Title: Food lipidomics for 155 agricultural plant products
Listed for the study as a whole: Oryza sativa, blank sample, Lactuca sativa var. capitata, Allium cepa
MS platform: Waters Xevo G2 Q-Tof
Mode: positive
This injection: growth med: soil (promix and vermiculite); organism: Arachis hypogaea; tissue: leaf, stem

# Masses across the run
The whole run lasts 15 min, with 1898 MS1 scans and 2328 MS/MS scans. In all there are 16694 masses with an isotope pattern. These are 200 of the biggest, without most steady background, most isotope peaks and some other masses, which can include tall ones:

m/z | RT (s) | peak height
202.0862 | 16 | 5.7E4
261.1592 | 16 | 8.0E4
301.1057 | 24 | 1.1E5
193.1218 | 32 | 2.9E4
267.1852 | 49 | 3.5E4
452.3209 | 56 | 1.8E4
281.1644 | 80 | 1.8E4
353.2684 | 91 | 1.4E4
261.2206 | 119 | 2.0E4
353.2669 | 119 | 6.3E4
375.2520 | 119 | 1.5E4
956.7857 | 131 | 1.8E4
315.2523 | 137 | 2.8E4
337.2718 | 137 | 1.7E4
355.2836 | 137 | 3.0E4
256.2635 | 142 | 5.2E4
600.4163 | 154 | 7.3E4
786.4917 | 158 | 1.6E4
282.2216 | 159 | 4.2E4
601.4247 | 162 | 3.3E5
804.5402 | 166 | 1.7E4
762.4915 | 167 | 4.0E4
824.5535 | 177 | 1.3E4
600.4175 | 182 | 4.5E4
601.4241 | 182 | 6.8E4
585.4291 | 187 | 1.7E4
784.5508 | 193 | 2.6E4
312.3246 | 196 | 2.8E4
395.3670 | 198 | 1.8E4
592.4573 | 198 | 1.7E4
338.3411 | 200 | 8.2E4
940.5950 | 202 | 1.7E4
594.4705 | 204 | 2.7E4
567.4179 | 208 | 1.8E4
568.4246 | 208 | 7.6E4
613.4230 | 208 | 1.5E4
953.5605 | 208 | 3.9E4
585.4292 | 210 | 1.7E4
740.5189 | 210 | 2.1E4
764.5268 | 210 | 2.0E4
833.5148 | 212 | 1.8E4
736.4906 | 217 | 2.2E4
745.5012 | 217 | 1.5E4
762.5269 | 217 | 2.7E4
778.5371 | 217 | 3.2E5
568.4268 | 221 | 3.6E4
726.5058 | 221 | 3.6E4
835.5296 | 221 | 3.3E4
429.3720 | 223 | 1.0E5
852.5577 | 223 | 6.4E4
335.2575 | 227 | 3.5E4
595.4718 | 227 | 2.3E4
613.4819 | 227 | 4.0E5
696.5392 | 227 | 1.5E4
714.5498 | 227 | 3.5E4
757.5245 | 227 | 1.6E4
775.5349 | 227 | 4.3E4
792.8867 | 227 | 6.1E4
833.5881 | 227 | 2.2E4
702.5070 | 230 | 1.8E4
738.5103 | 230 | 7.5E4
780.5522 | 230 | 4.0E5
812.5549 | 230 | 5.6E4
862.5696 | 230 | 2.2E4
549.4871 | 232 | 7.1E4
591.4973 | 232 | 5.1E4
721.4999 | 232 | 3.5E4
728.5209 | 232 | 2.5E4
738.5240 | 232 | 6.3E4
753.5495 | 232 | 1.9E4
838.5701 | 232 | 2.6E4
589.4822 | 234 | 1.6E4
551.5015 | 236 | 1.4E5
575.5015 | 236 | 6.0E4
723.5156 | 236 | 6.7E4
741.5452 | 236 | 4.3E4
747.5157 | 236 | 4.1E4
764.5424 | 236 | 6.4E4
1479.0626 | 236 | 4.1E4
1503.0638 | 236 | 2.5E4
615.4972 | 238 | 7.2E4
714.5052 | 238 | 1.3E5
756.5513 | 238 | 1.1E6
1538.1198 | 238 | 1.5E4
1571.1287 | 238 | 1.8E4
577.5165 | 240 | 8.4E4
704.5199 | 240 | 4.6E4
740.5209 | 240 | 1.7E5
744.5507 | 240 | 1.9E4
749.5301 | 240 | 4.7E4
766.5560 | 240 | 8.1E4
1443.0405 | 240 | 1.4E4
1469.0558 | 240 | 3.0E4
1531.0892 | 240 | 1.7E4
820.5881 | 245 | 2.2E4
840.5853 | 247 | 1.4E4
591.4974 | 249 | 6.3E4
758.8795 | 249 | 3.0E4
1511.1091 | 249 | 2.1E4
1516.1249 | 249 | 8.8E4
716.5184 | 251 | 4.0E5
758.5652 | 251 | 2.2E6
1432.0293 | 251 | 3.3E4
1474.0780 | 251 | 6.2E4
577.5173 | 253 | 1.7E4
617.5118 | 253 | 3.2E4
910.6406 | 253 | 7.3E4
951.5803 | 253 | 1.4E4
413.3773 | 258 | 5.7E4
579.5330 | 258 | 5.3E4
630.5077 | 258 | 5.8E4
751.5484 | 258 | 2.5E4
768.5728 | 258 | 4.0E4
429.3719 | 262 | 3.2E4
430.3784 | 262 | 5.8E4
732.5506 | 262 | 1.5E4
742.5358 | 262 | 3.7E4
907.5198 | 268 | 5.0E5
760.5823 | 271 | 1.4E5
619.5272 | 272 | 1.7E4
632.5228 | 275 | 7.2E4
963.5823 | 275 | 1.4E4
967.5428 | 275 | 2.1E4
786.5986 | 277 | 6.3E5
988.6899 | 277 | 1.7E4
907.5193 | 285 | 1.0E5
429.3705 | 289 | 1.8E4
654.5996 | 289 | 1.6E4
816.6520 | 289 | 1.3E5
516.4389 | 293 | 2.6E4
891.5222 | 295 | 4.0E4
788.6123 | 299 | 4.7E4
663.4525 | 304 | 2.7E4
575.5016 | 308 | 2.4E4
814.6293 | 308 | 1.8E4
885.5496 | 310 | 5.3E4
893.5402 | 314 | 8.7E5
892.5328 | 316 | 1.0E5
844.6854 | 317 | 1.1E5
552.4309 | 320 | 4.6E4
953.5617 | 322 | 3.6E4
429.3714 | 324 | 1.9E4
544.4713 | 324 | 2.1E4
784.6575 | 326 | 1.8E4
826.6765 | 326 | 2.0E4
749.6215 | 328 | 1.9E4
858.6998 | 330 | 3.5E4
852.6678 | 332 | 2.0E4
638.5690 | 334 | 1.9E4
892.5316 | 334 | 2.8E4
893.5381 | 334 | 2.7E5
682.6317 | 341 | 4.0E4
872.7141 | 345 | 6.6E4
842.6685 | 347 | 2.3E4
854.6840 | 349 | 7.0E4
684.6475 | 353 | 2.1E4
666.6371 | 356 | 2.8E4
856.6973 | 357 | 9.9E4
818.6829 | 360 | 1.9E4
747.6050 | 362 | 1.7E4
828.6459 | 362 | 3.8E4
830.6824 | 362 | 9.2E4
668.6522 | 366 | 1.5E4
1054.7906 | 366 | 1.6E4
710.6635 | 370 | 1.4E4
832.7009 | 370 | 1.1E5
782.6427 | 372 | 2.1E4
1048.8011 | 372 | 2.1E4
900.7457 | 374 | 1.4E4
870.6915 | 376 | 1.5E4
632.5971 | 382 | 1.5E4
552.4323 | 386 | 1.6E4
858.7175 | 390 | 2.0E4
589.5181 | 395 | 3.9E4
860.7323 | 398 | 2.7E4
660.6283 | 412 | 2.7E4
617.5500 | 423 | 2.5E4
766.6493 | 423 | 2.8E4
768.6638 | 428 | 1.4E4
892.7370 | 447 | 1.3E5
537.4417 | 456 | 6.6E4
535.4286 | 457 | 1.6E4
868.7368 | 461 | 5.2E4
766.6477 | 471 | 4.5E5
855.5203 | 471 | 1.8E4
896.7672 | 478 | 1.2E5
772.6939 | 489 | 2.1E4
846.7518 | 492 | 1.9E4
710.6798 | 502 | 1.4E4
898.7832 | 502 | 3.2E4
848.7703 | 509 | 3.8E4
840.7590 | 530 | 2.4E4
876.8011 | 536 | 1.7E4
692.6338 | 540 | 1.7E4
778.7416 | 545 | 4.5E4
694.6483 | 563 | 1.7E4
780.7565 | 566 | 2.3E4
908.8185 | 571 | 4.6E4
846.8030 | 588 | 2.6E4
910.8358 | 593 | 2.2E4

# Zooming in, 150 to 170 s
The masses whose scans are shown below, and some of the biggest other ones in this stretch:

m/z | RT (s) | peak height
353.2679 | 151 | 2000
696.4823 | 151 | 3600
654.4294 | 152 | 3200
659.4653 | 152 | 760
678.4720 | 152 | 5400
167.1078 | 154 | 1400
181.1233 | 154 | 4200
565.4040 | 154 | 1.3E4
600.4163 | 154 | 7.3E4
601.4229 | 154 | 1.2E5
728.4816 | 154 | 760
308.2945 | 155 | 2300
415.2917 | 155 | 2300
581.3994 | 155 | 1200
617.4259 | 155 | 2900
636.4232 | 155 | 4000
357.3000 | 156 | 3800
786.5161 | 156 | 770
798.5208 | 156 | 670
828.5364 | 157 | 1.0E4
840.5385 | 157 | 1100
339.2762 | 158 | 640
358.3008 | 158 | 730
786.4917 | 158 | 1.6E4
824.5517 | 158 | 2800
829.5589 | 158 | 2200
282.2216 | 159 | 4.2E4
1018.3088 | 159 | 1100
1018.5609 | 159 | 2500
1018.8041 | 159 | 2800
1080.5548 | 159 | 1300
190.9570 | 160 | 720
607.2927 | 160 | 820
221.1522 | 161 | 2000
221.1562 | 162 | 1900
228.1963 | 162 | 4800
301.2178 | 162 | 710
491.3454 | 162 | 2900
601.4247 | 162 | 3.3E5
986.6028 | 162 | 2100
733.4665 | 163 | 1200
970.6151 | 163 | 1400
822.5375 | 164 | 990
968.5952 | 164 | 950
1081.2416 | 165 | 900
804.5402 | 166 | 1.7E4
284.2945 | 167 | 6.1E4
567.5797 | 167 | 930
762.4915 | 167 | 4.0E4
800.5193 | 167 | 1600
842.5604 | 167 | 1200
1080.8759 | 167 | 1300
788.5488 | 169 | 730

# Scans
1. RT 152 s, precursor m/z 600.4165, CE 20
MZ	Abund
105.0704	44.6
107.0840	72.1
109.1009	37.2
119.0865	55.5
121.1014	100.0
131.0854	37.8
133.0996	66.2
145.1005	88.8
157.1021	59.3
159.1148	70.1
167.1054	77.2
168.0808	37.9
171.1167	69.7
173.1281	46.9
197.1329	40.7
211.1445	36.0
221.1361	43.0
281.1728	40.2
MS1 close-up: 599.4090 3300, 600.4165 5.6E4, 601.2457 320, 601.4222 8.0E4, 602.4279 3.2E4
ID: Fragments with one fitting formula: 105.0704 C8H9+. No confident formula. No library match.

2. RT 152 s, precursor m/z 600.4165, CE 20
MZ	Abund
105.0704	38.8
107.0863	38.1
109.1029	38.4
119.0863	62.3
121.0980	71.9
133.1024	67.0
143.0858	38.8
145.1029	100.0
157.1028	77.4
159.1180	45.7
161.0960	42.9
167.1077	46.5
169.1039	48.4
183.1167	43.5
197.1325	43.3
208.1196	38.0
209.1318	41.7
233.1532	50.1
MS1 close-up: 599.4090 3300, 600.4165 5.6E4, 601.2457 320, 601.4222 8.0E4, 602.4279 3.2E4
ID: Fragments with one fitting formula: 109.1029 C8H13+, 107.0863 C8H11+, 105.0704 C8H9+. No confident formula. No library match.

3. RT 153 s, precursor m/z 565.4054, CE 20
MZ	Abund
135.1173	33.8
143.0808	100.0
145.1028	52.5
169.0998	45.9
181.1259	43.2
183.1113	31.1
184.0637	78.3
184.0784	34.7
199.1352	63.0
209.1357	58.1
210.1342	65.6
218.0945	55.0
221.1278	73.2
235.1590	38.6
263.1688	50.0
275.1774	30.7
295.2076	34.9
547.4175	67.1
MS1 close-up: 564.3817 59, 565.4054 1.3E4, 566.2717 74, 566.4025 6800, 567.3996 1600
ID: Tentative composition C40H53O2+. Another ion of the same compound would help confirm this. Much of the strong signal is not assigned to this ion.

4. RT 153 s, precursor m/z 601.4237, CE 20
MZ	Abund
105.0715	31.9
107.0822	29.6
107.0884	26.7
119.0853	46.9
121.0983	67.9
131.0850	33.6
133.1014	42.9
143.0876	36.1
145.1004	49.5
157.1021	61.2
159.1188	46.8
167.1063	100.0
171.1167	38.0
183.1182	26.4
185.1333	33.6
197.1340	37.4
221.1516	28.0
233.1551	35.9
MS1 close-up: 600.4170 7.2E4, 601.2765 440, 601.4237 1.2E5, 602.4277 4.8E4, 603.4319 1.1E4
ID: The ion is C40H57O4+. Likely class: Prenol lipids.
Peak formulas, by exact mass:
- 105.0715 = C8H9+
- 119.0853 = C9H11+
- 131.0850 = C10H11+
- 133.1014 = C10H13+
- 145.1004 = C11H13+
- 157.1021 = C12H13+
- 167.1063 = C10H15O2+
- 171.1167 = C13H15+
- 183.1182 = C14H15+
- 185.1333 = C14H17+
- 197.1340 = C15H17+
- 221.1516 = C14H21O2+
- 233.1551 = C15H21O2+

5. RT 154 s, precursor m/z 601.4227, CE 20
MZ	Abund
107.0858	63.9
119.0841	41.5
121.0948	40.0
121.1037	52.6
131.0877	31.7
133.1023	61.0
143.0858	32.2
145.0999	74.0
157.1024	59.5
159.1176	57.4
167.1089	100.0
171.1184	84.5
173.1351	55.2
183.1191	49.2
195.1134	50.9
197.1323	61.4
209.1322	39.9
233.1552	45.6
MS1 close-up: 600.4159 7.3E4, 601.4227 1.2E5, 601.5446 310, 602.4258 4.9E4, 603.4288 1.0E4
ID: The ion is C40H57O4+. Likely class: Prenol lipids. This scan alone may not settle the call.
Peak formulas, by exact mass:
- 107.0858 = C8H11+
- 119.0841 = C9H11+
- 133.1023 = C10H13+
- 143.0858 = C11H11+
- 145.0999 = C11H13+
- 157.1024 = C12H13+
- 159.1176 = C12H15+
- 171.1184 = C13H15+
- 197.1323 = C15H17+
- 209.1322 = C16H17+
- 233.1552 = C15H21O2+

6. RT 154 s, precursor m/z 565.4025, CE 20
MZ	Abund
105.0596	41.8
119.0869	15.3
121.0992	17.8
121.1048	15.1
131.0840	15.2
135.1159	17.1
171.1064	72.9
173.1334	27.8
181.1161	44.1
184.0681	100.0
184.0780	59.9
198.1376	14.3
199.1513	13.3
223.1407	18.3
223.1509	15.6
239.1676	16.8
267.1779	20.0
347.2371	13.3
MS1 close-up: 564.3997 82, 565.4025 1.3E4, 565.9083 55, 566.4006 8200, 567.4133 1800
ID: Tentative composition C40H53O2+. Another ion of the same compound would help confirm this. Much of the strong signal is not assigned to this ion.

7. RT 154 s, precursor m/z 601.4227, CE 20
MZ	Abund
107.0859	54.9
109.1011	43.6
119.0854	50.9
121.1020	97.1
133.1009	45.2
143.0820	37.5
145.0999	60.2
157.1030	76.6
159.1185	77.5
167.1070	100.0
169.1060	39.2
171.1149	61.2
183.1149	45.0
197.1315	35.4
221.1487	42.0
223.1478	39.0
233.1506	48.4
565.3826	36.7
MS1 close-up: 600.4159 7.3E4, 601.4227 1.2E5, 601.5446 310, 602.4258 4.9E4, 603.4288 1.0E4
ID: The ion is C40H57O4+. Likely class: Prenol lipids.
Peak formulas, by exact mass:
- 107.0859 = C8H11+
- 109.1011 = C8H13+
- 119.0854 = C9H11+
- 133.1009 = C10H13+
- 145.0999 = C11H13+
- 157.1030 = C12H13+
- 159.1185 = C12H15+
- 167.1070 = C10H15O2+
- 183.1149 = C14H15+
- 197.1315 = C15H17+
- 223.1478 = C17H19+

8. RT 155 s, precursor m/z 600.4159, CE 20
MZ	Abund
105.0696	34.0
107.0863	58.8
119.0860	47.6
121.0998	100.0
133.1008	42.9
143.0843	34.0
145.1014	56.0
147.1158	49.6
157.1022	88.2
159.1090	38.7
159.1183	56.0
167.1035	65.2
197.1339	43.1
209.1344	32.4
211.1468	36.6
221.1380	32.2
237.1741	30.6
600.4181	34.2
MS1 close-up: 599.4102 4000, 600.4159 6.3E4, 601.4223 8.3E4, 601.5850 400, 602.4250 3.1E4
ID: Fragments with one fitting formula: 119.0860 C9H11+, 107.0863 C8H11+. No confident formula. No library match.

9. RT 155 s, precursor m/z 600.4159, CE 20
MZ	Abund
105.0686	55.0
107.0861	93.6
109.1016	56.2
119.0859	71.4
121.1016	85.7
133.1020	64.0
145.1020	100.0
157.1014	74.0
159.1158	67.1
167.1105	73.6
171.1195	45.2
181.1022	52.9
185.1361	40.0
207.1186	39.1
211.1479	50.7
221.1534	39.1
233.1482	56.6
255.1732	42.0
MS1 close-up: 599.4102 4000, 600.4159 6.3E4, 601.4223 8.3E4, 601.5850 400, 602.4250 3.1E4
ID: Fragments with one fitting formula: 119.0859 C9H11+, 109.1016 C8H13+, 107.0861 C8H11+. No confident formula. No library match.

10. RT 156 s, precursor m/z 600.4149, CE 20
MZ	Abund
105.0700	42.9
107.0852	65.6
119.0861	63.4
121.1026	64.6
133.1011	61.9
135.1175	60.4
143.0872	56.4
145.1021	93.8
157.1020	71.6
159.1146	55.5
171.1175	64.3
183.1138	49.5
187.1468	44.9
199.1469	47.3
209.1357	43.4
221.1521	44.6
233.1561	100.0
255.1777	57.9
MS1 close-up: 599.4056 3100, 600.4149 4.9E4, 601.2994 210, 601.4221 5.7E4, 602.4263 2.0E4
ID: Fragments with one fitting formula: 135.1175 C10H15+, 119.0861 C9H11+. No confident formula. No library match.

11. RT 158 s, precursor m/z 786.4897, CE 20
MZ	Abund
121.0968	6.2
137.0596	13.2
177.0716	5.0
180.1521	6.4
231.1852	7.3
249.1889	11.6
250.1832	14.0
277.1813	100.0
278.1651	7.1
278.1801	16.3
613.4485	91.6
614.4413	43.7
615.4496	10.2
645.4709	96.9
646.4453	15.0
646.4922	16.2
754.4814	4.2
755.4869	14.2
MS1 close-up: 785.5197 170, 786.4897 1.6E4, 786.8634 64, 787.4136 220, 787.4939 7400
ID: Tentative composition C41H73NO11P+.
Peak formulas, by exact mass:
- 137.0596 = C8H9O2+
- 177.0716 = C14H9+
- 277.1813 = C17H25O3+
Ranked candidates for C41H72NO11P [M+H]+:
- CCCCCC=CCC=CCCCCCCCC(=O)OC(COC(=O)CC=CCC1C(O)CC(O)C1C=CC(O)CCCCC)COP(=O)(O)OCCN (0.06)
- CCCCCCC=CCCCCCCCC(=O)OCC(COP(=O)(O)OCCN)OC(=O)CCCC=CCC1C(O)CC(=O)C1C=CC(O)CCCCC (0.04)
- CCCCCC=CCC=CCCCCCCCC(=O)OCC(COP(=O)(O)OCCN)OC(=O)CC=CCC1C(O)CC(O)C1C=CC(O)CCCCC (0.04)
- CCC=CCC(O)C=CC1C2CC(OO2)C1CC=CCCCC(=O)OC(COC(=O)CCCCCCCCCCCCCCC)COP(=O)(O)OCCN (0.04)
- not listed (0.82)

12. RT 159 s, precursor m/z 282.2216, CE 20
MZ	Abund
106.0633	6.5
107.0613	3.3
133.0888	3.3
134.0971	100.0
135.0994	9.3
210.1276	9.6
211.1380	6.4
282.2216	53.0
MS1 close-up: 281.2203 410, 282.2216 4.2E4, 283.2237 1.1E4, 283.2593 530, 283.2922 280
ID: [M+H]+ of C20H27N; best candidate, uncertain: N-phenyl-4-(2,4,4-trimethylpentan-2-yl)aniline, CC(C)(C)CC(C)(C)c1ccc(Nc2ccccc2)cc1. Likely class: Benzene and substituted derivatives.
Peak formulas, by exact mass:
- 134.0971 = C9H12N+ (loss of C11H16)
- 210.1276 = C15H16N+ (loss of C5H12)
- 282.2216 = precursor
Ranked candidates for C20H27N [M+H]+:
- N-phenyl-4-(2,4,4-trimethylpentan-2-yl)aniline, CC(C)(C)CC(C)(C)c1ccc(Nc2ccccc2)cc1 (0.57)
- DBDPA, CC(C)(C)c1ccc(Nc2ccc(C(C)(C)C)cc2)cc1 (0.10)
- 4-(2-methylheptan-2-yl)-N-phenylaniline, CCCCCC(C)(C)c1ccc(Nc2ccccc2)cc1 (0.06)
- not listed (0.27)

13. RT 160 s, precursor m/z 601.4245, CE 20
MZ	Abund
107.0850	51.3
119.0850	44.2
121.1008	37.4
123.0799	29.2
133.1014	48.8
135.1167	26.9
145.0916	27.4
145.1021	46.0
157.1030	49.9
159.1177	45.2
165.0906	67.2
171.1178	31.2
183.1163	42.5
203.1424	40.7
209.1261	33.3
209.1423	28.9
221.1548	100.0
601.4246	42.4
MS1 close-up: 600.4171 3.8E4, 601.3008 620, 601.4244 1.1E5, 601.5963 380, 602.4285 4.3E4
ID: The ion is C40H57O4+. Likely class: Prenol lipids.
Peak formulas, by exact mass:
- 107.0850 = C8H11+
- 119.0850 = C9H11+
- 123.0799 = C8H11O+
- 133.1014 = C10H13+
- 135.1167 = C10H15+
- 145.1021 = C11H13+
- 157.1030 = C12H13+
- 159.1177 = C12H15+
- 165.0906 = C10H13O2+
- 171.1178 = C13H15+
- 183.1163 = C14H15+
- 203.1424 = C14H19O+
- 221.1548 = C14H21O2+
- 601.4246 = precursor

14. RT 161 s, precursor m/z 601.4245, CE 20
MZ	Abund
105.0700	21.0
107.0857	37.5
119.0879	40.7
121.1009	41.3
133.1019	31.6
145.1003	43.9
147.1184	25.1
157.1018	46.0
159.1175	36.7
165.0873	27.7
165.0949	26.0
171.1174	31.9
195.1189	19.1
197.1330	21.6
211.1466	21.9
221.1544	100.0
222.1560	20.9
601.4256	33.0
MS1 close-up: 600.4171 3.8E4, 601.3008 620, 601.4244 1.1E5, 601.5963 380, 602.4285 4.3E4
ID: The ion is C40H57O4+. Likely class: Prenol lipids.
Peak formulas, by exact mass:
- 105.0700 = C8H9+
- 107.0857 = C8H11+
- 133.1019 = C10H13+
- 145.1003 = C11H13+
- 147.1184 = C11H15+
- 157.1018 = C12H13+
- 159.1175 = C12H15+
- 171.1174 = C13H15+
- 195.1189 = C15H15+
- 197.1330 = C15H17+
- 211.1466 = C16H19+
- 221.1544 = C14H21O2+
- 601.4256 = precursor

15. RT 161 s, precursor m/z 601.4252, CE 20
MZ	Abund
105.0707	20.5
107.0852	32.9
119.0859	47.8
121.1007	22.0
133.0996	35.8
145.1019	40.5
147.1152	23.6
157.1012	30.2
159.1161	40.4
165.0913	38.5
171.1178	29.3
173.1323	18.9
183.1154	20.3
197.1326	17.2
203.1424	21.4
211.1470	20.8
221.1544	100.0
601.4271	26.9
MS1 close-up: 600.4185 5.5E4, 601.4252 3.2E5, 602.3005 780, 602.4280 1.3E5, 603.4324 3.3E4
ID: The ion is C40H57O4+. Likely class: Prenol lipids.
Peak formulas, by exact mass:
- 105.0707 = C8H9+
- 107.0852 = C8H11+
- 119.0859 = C9H11+
- 133.0996 = C10H13+
- 145.1019 = C11H13+
- 147.1152 = C11H15+
- 157.1012 = C12H13+
- 159.1161 = C12H15+
- 165.0913 = C10H13O2+
- 171.1178 = C13H15+
- 173.1323 = C13H17+
- 183.1154 = C14H15+
- 197.1326 = C15H17+
- 203.1424 = C14H19O+
- 211.1470 = C16H19+
- 221.1544 = C14H21O2+
- 601.4271 = precursor

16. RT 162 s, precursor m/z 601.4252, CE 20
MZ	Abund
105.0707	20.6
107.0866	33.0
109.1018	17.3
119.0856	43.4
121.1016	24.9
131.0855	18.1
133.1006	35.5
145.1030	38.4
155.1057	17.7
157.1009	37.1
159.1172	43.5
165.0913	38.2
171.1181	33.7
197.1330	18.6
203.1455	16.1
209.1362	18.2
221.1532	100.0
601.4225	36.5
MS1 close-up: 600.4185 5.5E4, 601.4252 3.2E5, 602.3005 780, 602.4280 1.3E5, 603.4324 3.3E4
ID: The ion is C40H57O4+. Likely class: Prenol lipids.
Peak formulas, by exact mass:
- 105.0707 = C8H9+
- 107.0866 = C8H11+
- 109.1018 = C8H13+
- 119.0856 = C9H11+
- 131.0855 = C10H11+
- 133.1006 = C10H13+
- 145.1030 = C11H13+
- 155.1057 = C9H15O2+
- 157.1009 = C12H13+
- 159.1172 = C12H15+
- 165.0913 = C10H13O2+
- 171.1181 = C13H15+
- 197.1330 = C15H17+
- 221.1532 = C14H21O2+
- 601.4225 = precursor

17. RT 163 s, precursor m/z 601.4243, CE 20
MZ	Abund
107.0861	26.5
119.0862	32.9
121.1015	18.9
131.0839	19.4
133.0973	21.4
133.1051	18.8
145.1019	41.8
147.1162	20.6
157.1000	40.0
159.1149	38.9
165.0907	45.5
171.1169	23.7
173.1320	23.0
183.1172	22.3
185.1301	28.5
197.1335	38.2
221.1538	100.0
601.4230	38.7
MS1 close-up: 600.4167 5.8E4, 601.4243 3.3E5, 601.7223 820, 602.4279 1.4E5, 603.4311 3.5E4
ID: The ion is C40H57O4+. Likely class: Prenol lipids.
Peak formulas, by exact mass:
- 107.0861 = C8H11+
- 119.0862 = C9H11+
- 131.0839 = C10H11+
- 145.1019 = C11H13+
- 147.1162 = C11H15+
- 157.1000 = C12H13+
- 165.0907 = C10H13O2+
- 171.1169 = C13H15+
- 173.1320 = C13H17+
- 183.1172 = C14H15+
- 197.1335 = C15H17+
- 221.1538 = C14H21O2+
- 601.4230 = precursor

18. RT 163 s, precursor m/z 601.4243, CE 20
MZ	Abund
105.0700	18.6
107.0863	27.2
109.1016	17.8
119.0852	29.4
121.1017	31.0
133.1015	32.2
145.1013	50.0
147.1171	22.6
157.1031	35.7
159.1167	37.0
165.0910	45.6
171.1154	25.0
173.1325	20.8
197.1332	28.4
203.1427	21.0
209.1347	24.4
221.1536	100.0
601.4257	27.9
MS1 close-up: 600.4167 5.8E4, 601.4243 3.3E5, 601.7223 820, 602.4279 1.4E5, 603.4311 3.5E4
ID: The ion is C40H57O4+. Likely class: Prenol lipids.
Peak formulas, by exact mass:
- 105.0700 = C8H9+
- 107.0863 = C8H11+
- 109.1016 = C8H13+
- 119.0852 = C9H11+
- 133.1015 = C10H13+
- 145.1013 = C11H13+
- 147.1171 = C11H15+
- 159.1167 = C12H15+
- 165.0910 = C10H13O2+
- 171.1154 = C13H15+
- 173.1325 = C13H17+
- 197.1332 = C15H17+
- 203.1427 = C14H19O+
- 209.1347 = C16H17+
- 221.1536 = C14H21O2+
- 601.4257 = precursor

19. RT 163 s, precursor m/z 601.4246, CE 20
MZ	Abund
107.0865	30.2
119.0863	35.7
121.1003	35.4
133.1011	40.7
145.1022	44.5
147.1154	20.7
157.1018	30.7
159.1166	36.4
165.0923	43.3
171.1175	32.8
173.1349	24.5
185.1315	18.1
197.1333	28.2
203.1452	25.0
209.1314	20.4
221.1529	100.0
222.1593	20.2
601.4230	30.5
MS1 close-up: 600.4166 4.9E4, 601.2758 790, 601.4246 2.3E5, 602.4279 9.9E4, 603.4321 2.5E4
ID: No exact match. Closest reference: Antheraxanthin, CC(C=CC=C(C)C=CC1=C(C)CC(O)CC1(C)C)=CC=CC=C(C)C=CC=C(C)C=CC12OC1(C)CC(O)CC2(C)C ([M+H]+ 585.4302), shifted by +15.9949 (+O). Formula C40H56O4, [M+H]+. Reads as an extra oxygen (hydroxylated or oxidized form). Treat the relationship as a lead only.
Peak formulas, by exact mass:
- 107.0865 = C8H11+
- 119.0863 = C9H11+
- 133.1011 = C10H13+
- 145.1022 = C11H13+
- 147.1154 = C11H15+
- 157.1018 = C12H13+
- 159.1166 = C12H15+
- 165.0923 = C10H13O2+
- 171.1175 = C13H15+
- 185.1315 = C14H17+
- 197.1333 = C15H17+
- 203.1452 = C14H19O+
- 209.1314 = C16H17+
- 221.1529 = C14H21O2+
- 601.4230 = precursor

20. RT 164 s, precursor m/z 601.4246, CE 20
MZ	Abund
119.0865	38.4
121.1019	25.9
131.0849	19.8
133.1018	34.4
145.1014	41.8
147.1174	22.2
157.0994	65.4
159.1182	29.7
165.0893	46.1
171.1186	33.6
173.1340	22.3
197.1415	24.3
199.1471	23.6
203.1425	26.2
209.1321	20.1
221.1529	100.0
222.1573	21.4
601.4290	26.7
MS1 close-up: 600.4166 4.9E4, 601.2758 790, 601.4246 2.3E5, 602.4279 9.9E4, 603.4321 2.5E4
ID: The ion is C40H57O4+. Likely class: Prenol lipids.
Peak formulas, by exact mass:
- 119.0865 = C9H11+
- 131.0849 = C10H11+
- 133.1018 = C10H13+
- 145.1014 = C11H13+
- 147.1174 = C11H15+
- 157.0994 = C12H13+
- 159.1182 = C12H15+
- 165.0893 = C10H13O2+
- 171.1186 = C13H15+
- 173.1340 = C13H17+
- 199.1471 = C15H19+
- 203.1425 = C14H19O+
- 209.1321 = C16H17+
- 221.1529 = C14H21O2+
- 601.4290 = precursor

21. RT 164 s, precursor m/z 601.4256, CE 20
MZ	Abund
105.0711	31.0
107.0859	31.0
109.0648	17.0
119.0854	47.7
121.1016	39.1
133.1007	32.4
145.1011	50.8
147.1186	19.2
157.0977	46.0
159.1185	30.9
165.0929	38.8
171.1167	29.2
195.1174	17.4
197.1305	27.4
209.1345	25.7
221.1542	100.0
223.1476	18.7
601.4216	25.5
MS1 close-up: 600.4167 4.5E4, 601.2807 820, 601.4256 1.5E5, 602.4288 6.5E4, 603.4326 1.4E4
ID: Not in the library, but it fragments like Antheraxanthin (CC(C=CC=C(C)C=CC1=C(C)CC(O)CC1(C)C)=CC=CC=C(C)C=CC=C(C)C=CC12OC1(C)CC(O)CC2(C)C) offset by +15.9949 = +O. That gives C40H56O4 ([M+H]+). The link is tentative.
Peak formulas, by exact mass:
- 105.0711 = C8H9+
- 107.0859 = C8H11+
- 109.0648 = C7H9O+
- 119.0854 = C9H11+
- 133.1007 = C10H13+
- 145.1011 = C11H13+
- 147.1186 = C11H15+
- 159.1185 = C12H15+
- 165.0929 = C10H13O2+
- 171.1167 = C13H15+
- 195.1174 = C15H15+
- 197.1305 = C15H17+
- 209.1345 = C16H17+
- 221.1542 = C14H21O2+
- 223.1476 = C17H19+
- 601.4216 = precursor

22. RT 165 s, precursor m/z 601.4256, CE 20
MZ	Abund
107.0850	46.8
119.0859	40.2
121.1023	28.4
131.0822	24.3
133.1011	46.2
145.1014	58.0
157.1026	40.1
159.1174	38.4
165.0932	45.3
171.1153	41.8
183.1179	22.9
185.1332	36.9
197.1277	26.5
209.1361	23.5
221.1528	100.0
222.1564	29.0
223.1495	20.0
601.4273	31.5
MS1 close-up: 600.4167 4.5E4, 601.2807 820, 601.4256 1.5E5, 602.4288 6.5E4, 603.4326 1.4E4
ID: The ion is C40H57O4+. Likely class: Prenol lipids.
Peak formulas, by exact mass:
- 107.0850 = C8H11+
- 119.0859 = C9H11+
- 133.1011 = C10H13+
- 145.1014 = C11H13+
- 157.1026 = C12H13+
- 159.1174 = C12H15+
- 171.1153 = C13H15+
- 183.1179 = C14H15+
- 185.1332 = C14H17+
- 221.1528 = C14H21O2+
- 223.1495 = C17H19+
- 601.4273 = precursor

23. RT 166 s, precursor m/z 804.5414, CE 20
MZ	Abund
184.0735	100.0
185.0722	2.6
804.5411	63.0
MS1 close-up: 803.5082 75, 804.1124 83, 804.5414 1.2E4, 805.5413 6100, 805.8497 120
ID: Tentative composition C42H79NO11P+. This scan alone may not settle the call.
Peak formulas, by exact mass:
- 184.0735 = C5H15NO4P+
- 804.5411 = precursor

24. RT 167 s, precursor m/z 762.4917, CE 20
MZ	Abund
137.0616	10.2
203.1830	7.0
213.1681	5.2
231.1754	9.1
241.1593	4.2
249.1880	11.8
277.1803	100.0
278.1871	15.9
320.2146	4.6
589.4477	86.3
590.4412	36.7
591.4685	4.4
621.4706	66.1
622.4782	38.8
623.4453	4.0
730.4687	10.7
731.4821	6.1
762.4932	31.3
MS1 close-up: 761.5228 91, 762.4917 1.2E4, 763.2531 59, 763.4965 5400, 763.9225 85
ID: Precursor loses CH4O to 730.4687, C2H8NO4P to 621.4706. No confident formula. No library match.

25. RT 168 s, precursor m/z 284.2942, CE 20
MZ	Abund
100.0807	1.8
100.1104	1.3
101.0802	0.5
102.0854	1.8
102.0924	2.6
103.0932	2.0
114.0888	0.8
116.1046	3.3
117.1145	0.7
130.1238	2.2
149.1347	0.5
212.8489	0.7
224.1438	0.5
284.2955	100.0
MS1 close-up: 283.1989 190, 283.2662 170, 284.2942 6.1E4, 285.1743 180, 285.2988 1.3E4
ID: Tentative composition C18H38NO+.

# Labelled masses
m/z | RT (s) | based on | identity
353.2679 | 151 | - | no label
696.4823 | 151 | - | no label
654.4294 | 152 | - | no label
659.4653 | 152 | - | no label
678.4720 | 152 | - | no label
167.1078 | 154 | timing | probably an in-source fragment of the molecule that gives 601.4229 (C40H57O4+)
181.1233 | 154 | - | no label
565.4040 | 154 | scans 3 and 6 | tentatively C40H53O2+ (the spectrum may be mixed)
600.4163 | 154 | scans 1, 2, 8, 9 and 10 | no label
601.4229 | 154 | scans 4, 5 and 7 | C40H57O4+
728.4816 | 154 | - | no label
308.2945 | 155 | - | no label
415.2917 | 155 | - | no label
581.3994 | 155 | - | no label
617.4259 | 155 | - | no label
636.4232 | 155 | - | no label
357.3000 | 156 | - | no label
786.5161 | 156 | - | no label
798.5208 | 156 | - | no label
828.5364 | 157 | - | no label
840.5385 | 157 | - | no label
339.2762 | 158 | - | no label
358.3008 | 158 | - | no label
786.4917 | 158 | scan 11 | tentatively C41H73NO11P+
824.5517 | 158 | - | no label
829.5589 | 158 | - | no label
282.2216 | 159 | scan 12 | tentatively N-phenyl-4-(2,4,4-trimethylpentan-2-yl)aniline, C20H27N [M+H]+, usually a lab contaminant
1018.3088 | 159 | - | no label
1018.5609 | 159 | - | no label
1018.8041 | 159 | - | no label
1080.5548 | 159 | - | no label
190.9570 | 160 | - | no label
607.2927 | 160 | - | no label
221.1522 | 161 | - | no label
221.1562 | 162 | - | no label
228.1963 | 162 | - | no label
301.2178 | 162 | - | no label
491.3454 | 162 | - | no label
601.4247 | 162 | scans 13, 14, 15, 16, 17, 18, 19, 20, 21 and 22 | probably C40H56O4 [M+H]+
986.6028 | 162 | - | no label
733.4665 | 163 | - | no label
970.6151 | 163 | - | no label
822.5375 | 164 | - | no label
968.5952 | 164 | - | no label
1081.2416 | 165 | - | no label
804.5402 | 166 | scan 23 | tentatively C42H79NO11P+
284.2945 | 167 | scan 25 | tentatively C18H38NO+
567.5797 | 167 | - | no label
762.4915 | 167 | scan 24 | no label
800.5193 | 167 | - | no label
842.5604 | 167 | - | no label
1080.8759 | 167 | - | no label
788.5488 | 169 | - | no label